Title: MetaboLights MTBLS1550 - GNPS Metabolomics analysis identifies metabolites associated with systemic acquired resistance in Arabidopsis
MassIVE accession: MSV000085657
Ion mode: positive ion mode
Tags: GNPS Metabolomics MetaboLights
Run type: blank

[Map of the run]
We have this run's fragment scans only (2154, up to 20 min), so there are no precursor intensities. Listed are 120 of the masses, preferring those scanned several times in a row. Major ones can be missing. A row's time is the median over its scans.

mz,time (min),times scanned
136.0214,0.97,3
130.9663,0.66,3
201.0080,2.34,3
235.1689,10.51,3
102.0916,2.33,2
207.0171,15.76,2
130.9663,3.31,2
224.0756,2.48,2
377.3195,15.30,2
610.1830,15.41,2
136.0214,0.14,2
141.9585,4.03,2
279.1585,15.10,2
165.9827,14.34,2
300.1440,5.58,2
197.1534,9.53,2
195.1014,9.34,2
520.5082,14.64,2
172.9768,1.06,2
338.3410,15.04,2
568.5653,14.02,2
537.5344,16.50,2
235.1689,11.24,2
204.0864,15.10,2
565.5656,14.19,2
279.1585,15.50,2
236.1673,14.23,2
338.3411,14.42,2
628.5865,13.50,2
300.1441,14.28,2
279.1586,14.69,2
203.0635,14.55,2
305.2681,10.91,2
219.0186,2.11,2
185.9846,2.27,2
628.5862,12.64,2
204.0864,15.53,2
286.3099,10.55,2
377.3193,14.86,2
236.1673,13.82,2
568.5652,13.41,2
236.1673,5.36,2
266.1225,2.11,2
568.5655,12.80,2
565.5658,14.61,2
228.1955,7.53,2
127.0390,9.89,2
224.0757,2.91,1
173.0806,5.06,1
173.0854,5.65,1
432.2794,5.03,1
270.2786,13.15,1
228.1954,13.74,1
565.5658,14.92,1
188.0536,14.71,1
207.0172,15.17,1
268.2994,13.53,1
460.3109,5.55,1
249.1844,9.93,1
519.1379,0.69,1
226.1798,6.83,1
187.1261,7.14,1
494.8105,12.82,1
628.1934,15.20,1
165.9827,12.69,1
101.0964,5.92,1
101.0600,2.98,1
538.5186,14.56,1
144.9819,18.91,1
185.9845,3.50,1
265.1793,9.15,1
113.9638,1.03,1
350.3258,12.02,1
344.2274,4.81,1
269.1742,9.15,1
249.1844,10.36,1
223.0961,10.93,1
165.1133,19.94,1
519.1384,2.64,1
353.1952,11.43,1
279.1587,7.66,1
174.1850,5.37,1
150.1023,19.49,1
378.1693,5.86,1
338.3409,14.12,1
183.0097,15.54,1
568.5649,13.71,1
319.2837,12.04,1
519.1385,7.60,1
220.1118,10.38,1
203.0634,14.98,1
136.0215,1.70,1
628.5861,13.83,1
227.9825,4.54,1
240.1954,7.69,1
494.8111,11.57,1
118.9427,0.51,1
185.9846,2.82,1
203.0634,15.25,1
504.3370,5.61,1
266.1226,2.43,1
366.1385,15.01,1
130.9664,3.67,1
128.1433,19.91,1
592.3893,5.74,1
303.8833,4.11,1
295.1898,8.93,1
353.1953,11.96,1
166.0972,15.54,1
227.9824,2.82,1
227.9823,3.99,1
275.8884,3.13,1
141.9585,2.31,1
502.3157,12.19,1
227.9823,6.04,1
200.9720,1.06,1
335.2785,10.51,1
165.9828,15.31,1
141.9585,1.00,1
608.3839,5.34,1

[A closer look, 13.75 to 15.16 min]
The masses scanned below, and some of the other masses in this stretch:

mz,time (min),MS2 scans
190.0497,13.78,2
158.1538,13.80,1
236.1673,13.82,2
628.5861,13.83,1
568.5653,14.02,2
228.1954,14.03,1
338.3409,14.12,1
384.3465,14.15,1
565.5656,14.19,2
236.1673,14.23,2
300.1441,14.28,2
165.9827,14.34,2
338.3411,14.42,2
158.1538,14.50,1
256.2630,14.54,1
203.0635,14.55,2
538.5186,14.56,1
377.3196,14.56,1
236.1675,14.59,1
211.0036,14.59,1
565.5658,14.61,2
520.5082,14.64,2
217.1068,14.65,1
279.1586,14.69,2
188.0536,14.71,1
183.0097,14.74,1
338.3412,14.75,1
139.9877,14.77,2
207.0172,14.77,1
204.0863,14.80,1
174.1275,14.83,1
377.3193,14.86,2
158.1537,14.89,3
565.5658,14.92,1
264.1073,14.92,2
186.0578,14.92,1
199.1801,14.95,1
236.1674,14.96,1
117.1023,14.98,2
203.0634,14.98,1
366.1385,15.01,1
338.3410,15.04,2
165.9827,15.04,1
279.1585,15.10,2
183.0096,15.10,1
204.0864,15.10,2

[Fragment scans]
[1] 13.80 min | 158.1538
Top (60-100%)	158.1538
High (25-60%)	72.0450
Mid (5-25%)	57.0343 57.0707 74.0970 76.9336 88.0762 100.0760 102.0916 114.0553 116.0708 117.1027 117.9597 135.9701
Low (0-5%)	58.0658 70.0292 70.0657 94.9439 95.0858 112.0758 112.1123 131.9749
Ion C9H20NO+, likely [M+H]+ of C9H19NO; structure open. Confidence 0.93.
Chance of each structure for C9H19NO [M+H]+:
isovaleryl diethylamide, CCN(CC)C(=O)CC(C)C: 8%
N,N-diethylpentanamide, CCCCC(=O)N(CC)CC: 4%
N-(2-methylpropyl)pentanamide, CCCCC(=O)NCC(C)C: 3%
not listed: 85%
Peak assignments:
158.1538 = C9H20NO+ (precursor)
112.1123 = C7H14N+ loss of C2H6O
102.0916 = C5H12NO+ loss of C4H8
100.0760 = C5H10NO+ loss of C4H10
95.0858 = C7H11+
88.0762 = C4H10NO+ loss of C5H10
74.0970 = C4H12N+ loss of C5H8O
72.0450 = C3H6NO+ loss of C6H14
70.0657 = C4H8N+ loss of C5H12O
58.0658 = C3H8N+
57.0707 = C4H9+
57.0343 = C3H5O+

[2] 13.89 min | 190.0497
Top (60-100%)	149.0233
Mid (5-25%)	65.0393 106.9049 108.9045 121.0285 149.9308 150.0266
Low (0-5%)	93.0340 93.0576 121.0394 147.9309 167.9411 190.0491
Ion formula C10H8NO3+; adduct and structure open. Confidence 0.99.
Peak assignments:
190.0491 = C10H8NO3+ (precursor)
149.0233 = C8H5O3+ loss of C2H3N
121.0285 = C7H5O2+ loss of C3H3NO
65.0393 = C5H5+

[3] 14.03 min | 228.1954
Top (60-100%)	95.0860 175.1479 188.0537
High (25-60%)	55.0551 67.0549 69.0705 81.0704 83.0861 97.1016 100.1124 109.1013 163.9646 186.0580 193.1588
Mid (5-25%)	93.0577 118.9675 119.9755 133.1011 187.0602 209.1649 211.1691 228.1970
Ion formula C13H26NO2+; adduct and structure open. Confidence 0.99.
Peak assignments:
228.1970 = C13H26NO2+ (precursor)
211.1691 = C13H23O2+ loss of NH3
193.1588 = C13H21O+ loss of H2O + NH3
175.1479 = C13H19+ loss of 2 H2O + NH3
133.1011 = C10H13+
109.1013 = C8H13+
100.1124 = C6H14N+
97.1016 = C7H13+
95.0860 = C7H11+
93.0577 = C6H7N+•
83.0861 = C6H11+
81.0704 = C6H9+
69.0705 = C5H9+
67.0549 = C5H7+
55.0551 = C4H7+

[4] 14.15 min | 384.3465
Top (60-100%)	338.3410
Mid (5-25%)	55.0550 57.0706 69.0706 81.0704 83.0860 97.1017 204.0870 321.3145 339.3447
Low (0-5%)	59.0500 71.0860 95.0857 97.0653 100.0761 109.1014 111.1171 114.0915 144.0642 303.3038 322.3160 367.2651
Ion C23H46NO3+, likely [M+H]+ of C23H45NO3; structure open. Confidence 0.97. Likely class: Fatty Acyls.
Peak assignments:
338.3410 = C22H44NO+ loss of CH2O2
321.3145 = C22H41O+ loss of CH5NO2
111.1171 = C8H15+
97.1017 = C7H13+
95.0857 = C7H11+
83.0860 = C6H11+
81.0704 = C6H9+
69.0706 = C5H9+
57.0706 = C4H9+
55.0550 = C4H7+

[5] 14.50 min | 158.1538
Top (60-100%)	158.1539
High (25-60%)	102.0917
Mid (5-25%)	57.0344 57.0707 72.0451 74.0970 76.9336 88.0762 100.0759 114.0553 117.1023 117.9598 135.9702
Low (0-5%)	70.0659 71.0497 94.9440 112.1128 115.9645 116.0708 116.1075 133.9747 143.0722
Ion C9H20NO+, likely [M+H]+ of C9H19NO; structure open. Confidence 0.88.
Peak assignments:
158.1539 = C9H20NO+ (precursor)
116.1075 = C6H14NO+ loss of C3H6
112.1128 = C7H14N+ loss of C2H6O
102.0917 = C5H12NO+ loss of C4H8
100.0759 = C5H10NO+ loss of C4H10
88.0762 = C4H10NO+ loss of C5H10
74.0970 = C4H12N+ loss of C5H8O
72.0451 = C3H6NO+ loss of C6H14
71.0497 = C4H7O+ loss of C5H13N
70.0659 = C4H8N+ loss of C5H12O
57.0707 = C4H9+
57.0344 = C3H5O+

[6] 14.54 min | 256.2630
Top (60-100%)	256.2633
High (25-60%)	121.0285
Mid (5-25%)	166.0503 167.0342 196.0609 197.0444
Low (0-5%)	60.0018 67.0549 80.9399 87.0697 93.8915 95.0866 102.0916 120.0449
Ion formula C16H34NO+; adduct and structure open. Possibly formed in the source.

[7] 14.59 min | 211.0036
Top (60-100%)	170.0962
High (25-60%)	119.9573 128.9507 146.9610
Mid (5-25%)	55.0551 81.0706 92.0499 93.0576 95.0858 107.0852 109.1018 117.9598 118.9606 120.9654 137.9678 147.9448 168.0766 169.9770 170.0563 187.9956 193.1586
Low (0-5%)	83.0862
Reads as inorganic or metal-containing ion. Confidence 0.80.

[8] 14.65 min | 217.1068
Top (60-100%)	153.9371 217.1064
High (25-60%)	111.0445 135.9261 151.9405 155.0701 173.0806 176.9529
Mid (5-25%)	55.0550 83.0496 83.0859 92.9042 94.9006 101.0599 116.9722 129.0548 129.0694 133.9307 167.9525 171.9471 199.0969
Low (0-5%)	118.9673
Tentative composition C10H17O5+. Some main peaks are unassigned, so the spectrum may be mixed.

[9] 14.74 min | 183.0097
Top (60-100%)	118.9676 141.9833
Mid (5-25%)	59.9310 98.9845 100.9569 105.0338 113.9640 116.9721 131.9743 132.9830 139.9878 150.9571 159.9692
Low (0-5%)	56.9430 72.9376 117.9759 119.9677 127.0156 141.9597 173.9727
Reads as inorganic or metal-containing ion. Confidence 0.80.

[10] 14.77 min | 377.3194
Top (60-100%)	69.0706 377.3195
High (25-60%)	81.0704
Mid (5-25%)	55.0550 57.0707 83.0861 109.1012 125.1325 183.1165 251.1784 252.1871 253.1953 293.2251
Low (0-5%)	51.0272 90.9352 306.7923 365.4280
Ion formula C28H41+; adduct and structure open. Confidence 0.99. Likely class: Steroids and steroid derivatives.
Chance of each structure for C28H44O2 [M+H-2H2O]+:
CC(C)C(C)C=CC(C)C1CC=C2C3=C(CCC21C)C1(C)CCC(O)CC1(O)CC3 (in silico): 9%
5,6-Epoxyergosterol, CC(C)C(C)C=CC(C)C1CCC2C3=CC4OC45CC(O)CCC5(C)C3CCC21C: 7%
CC(C)C(C)C=CC(C)C1CCC2C3=CC(O)C4CC(O)CCC4(C)C3=CCC21C (in silico): 3%
not listed: 81%
Peak assignments:
377.3195 = C28H41+ (precursor)
253.1953 = C19H25+
183.1165 = C14H15+
125.1325 = C9H17+
109.1012 = C8H13+
83.0861 = C6H11+
81.0704 = C6H9+
69.0706 = C5H9+
57.0707 = C4H9+
55.0550 = C4H7+

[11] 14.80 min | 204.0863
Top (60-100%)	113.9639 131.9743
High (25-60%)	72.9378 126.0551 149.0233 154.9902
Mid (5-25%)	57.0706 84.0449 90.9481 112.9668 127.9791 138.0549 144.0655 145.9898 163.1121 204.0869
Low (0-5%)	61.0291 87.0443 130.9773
Tentative composition C8H14NO5+. This spectrum alone may not be enough to confirm it. Some main peaks are unassigned, so the spectrum may be mixed.

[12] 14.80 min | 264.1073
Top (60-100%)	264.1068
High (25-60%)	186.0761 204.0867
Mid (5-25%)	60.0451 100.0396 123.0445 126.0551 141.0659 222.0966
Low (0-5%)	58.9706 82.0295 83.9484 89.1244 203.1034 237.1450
Ion C10H18NO7+, likely [M+H]+ of C10H17NO7; structure open. Confidence 0.84.
Peak assignments:
264.1068 = C10H18NO7+ (precursor)
222.0966 = C8H16NO6+ loss of C2H2O
204.0867 = C8H14NO5+ loss of C2H4O2
186.0761 = C8H12NO4+ loss of C2H6O3
126.0551 = C6H8NO2+
123.0445 = C7H7O2+
100.0396 = C4H6NO2+
82.0295 = C4H4NO+
60.0451 = C2H6NO+

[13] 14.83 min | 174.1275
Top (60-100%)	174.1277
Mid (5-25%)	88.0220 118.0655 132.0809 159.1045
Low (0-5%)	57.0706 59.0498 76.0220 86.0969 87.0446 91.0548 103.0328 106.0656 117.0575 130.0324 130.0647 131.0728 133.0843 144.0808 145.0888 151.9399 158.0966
[M+H]+ of C12H15N; probably 2,2,4-Trimethyl-1,2-dihydroquinoline, CC1=CC(C)(C)Nc2ccccc21 or a near isomer. Confidence 0.85. Likely class: Quinolines and derivatives.
Chance of each structure for C12H15N [M+H]+:
2,2,4-Trimethyl-1,2-dihydroquinoline, CC1=CC(C)(C)Nc2ccccc21: 45%
not listed: 55%
Peak assignments:
174.1277 = C12H16N+ (precursor)
159.1045 = C11H13N+•
158.0966 = C11H12N+ loss of CH4
145.0888 = C10H11N+•
144.0808 = C10H10N+ loss of C2H6
132.0809 = C9H10N+ loss of C3H6
130.0647 = C9H8N+ loss of C3H8
118.0655 = C8H8N+ loss of C4H8
106.0656 = C7H8N+ loss of C5H8
91.0548 = C7H7+ loss of C5H9N
86.0969 = C5H12N+ loss of C7H4
57.0706 = C4H9+

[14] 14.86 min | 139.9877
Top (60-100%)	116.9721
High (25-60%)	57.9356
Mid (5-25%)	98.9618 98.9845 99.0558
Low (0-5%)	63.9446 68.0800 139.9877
Reads as inorganic or metal-containing ion. A better scan would help confirm this. Confidence 0.78.

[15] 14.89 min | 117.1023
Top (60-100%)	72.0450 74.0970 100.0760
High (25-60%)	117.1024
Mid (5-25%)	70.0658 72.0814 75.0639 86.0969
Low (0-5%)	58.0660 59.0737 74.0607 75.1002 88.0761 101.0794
Likely 1,1-diethylurea, CCN(CC)C(N)=O (C5H12N2O, [M+H]+). Confidence 0.74. Likely class: Organic carbonic acids and derivatives.
Chance of each structure for C5H12N2O [M+H]+:
1,1-diethylurea, CCN(CC)C(N)=O: 74%
not listed: 26%
Peak assignments:
117.1024 = C5H13N2O+ (precursor)
100.0760 = C5H10NO+ loss of NH3
88.0761 = C4H10NO+ loss of CH3N
74.0970 = C4H12N+ loss of HNCO
72.0814 = C4H10N+ loss of CH3NO
72.0450 = C3H6NO+ loss of C2H7N
70.0658 = C4H8N+ loss of CH5NO

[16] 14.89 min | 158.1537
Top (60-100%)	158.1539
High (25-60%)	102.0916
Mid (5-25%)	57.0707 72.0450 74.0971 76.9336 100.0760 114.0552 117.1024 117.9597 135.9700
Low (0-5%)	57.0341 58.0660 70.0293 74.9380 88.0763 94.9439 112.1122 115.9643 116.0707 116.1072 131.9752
Ion C9H20NO+, likely [M+H]+ of C9H19NO; structure open. Confidence 0.98.
Chance of each structure for C9H19NO [M+H]+:
isovaleryl diethylamide, CCN(CC)C(=O)CC(C)C: 4%
N,N-diethylpentanamide, CCCCC(=O)N(CC)CC: 4%
N-(2-methylpropyl)pentanamide, CCCCC(=O)NCC(C)C: 4%
not listed: 88%
Peak assignments:
158.1539 = C9H20NO+ (precursor)
116.1072 = C6H14NO+ loss of C3H6
112.1122 = C7H14N+ loss of C2H6O
102.0916 = C5H12NO+ loss of C4H8
100.0760 = C5H10NO+ loss of C4H10
88.0763 = C4H10NO+ loss of C5H10
74.0971 = C4H12N+ loss of C5H8O
72.0450 = C3H6NO+ loss of C6H14
58.0660 = C3H8N+
57.0707 = C4H9+
57.0341 = C3H5O+

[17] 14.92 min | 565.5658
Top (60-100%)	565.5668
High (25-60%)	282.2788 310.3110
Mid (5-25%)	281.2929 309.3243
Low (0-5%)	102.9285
[M+H]+ of C36H72N2O2; probably N-[2-(hexadecanoylamino)ethyl]octadecanamide, CCCCCCCCCCCCCCCCCC(=O)NCCNC(=O)CCCCCCCCCCCCCCC or a near isomer. Confidence 0.72.
Peak assignments:
565.5668 = C36H73N2O2+ (precursor)
310.3110 = C20H40NO+
282.2788 = C18H36NO+

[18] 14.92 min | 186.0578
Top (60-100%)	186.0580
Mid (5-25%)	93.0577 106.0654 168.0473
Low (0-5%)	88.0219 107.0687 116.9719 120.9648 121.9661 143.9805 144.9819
Tentative composition C8H12NO2S+. Confidence 0.60.
Peak assignments:
186.0580 = C8H12NO2S+ (precursor)
168.0473 = C8H10NOS+ loss of H2O
106.0654 = C7H8N+ loss of CH4O2S
93.0577 = C6H7N+•
88.0219 = C3H6NS+ loss of C5H6O2

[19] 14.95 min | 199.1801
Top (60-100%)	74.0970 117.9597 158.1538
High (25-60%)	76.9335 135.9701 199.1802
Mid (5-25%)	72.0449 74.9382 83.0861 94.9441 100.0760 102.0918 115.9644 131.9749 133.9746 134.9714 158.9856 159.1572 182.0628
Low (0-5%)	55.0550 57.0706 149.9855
Tentative composition C11H23N2O+.

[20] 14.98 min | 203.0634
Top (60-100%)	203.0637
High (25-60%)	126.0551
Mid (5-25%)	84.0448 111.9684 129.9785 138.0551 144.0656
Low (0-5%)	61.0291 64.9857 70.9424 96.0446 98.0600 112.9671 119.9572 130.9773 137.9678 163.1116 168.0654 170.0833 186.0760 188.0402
No annotation.

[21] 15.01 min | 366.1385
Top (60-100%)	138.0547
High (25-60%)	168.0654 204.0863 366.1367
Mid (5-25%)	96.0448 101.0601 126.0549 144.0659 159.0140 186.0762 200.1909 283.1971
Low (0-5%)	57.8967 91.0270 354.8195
[M+H-H2O]+, C14H25NO11, C(O)C1OC(O)C(NC(C)=O)C(O)C1OC1OC(CO)C(O)C(O)C1O, Gal.beta.1-4GlcNAc [level 2] Ambiguous: Glycan Lacto-N-biose (CC(=O)NC1C(O)OC(CO)C(O)C1OC1OC(CO)C(O)C(O)C1O) fits too. (Organic oxygen compounds > Organooxygen compounds).
Peak assignments:
366.1367 = C14H24NO10+ (precursor)
204.0863 = C8H14NO5+
186.0762 = C8H12NO4+
168.0654 = C8H10NO3+
144.0659 = C6H10NO3+
138.0547 = C7H8NO2+
126.0549 = C6H8NO2+

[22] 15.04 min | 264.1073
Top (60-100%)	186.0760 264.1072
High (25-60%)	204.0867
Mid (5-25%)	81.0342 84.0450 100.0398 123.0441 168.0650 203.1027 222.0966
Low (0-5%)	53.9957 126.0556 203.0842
Ion C10H18NO7+, likely [M+H]+ of C10H17NO7; structure open. Confidence 0.84.
Peak assignments:
264.1072 = C10H18NO7+ (precursor)
222.0966 = C8H16NO6+ loss of C2H2O
204.0867 = C8H14NO5+ loss of C2H4O2
186.0760 = C8H12NO4+ loss of C2H6O3
168.0650 = C8H10NO3+
126.0556 = C6H8NO2+
123.0441 = C7H7O2+
100.0398 = C4H6NO2+
84.0450 = C4H6NO+
81.0342 = C5H5O+

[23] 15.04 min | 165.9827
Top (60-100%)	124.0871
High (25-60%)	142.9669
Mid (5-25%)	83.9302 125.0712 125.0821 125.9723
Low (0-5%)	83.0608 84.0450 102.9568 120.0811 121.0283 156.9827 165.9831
Not annotated.

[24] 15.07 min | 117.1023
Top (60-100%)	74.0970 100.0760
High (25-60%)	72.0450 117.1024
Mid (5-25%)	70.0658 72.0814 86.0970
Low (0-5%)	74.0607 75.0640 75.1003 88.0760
Likely 1,1-diethylurea, CCN(CC)C(N)=O (C5H12N2O, [M+H]+). Confidence 0.74. Likely class: Organic carbonic acids and derivatives.
Chance of each structure for C5H12N2O [M+H]+:
1,1-diethylurea, CCN(CC)C(N)=O: 74%
not listed: 26%
Peak assignments:
117.1024 = C5H13N2O+ (precursor)
100.0760 = C5H10NO+ loss of NH3
74.0970 = C4H12N+ loss of HNCO
72.0814 = C4H10N+ loss of CH3NO
72.0450 = C3H6NO+ loss of C2H7N
70.0658 = C4H8N+ loss of CH5NO

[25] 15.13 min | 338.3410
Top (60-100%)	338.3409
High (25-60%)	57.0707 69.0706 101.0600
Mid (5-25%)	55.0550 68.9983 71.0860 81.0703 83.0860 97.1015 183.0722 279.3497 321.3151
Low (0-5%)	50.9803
Ion formula C22H44NO+; adduct and structure open. Confidence 1.00.
Peak assignments:
338.3409 = C22H44NO+ (precursor)
321.3151 = C22H41O+ loss of NH3
97.1015 = C7H13+
83.0860 = C6H11+
81.0703 = C6H9+
71.0860 = C5H11+
69.0706 = C5H9+
57.0707 = C4H9+
55.0550 = C4H7+

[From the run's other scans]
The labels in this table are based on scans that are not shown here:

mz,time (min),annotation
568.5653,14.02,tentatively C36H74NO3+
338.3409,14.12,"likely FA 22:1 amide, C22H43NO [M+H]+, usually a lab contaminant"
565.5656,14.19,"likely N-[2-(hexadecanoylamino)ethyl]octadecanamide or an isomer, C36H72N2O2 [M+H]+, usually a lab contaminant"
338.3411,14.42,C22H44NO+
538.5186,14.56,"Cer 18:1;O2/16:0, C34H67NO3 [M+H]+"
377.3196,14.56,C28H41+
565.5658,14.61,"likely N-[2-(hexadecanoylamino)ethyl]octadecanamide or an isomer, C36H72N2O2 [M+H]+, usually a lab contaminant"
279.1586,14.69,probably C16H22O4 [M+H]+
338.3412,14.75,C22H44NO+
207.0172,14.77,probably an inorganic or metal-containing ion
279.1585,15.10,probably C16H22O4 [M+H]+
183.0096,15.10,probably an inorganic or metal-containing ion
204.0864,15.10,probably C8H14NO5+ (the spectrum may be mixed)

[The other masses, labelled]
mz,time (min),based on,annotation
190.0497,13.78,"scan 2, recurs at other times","C10H8NO3+ (perhaps background, or a peak's tail)"
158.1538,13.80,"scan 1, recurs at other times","probably C9H19NO [M+H]+ (perhaps background, or a peak's tail)"
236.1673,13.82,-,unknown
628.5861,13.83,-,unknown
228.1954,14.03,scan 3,C13H26NO2+
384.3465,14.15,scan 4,probably C23H45NO3 [M+H]+
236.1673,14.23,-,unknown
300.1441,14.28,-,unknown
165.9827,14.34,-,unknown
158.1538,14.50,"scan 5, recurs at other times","probably C9H19NO [M+H]+ (perhaps background, or a peak's tail)"
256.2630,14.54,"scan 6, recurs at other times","probably C16H34NO+ (perhaps background, or a peak's tail)"
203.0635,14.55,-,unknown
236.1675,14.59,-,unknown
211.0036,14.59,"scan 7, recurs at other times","probably an inorganic or metal-containing ion (perhaps background, or a peak's tail)"
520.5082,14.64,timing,probably [M+H-H2O]+ of the molecule that gives 538.5186 (Cer 18:1;O2/16:0)
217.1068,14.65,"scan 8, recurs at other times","tentatively C10H17O5+ (the spectrum may be mixed) (perhaps background, or a peak's tail)"
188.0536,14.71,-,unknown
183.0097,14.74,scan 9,probably an inorganic or metal-containing ion
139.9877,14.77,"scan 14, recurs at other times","probably an inorganic or metal-containing ion (perhaps background, or a peak's tail)"
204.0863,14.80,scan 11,tentatively C8H14NO5+ (the spectrum may be mixed)
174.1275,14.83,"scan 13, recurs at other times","likely 2,2,4-Trimethyl-1,2-dihydroquinoline or an isomer, C12H15N [M+H]+, usually a lab contaminant (perhaps background, or a peak's tail)"
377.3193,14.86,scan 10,C28H41+
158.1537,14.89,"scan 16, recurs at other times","probably C9H19NO [M+H]+ (perhaps background, or a peak's tail)"
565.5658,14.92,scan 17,"likely N-[2-(hexadecanoylamino)ethyl]octadecanamide or an isomer, C36H72N2O2 [M+H]+, usually a lab contaminant"
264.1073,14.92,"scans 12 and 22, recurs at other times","probably C10H17NO7 [M+H]+ (perhaps background, or a peak's tail)"
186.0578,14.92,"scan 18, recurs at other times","tentatively C8H12NO2S+ (perhaps background, or a peak's tail)"
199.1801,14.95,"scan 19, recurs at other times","tentatively C11H23N2O+ (perhaps background, or a peak's tail)"
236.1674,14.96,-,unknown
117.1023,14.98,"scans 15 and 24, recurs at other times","likely 1,1-diethylurea, C5H12N2O [M+H]+, usually a lab contaminant (perhaps background, or a peak's tail)"
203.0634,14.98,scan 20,unknown
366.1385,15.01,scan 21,"putatively Gal.beta.1-4GlcNAc or an isomer, C14H25NO11 [M+H-H2O]+"
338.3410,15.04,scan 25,C22H44NO+
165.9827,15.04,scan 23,unknown

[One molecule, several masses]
- At 14.56 min, 2 masses probably come from one molecule, Cer 18:1;O2/16:0 (C34H67NO3): 538.5186 [M+H]+ and 520.5082 [M+H-H2O]+.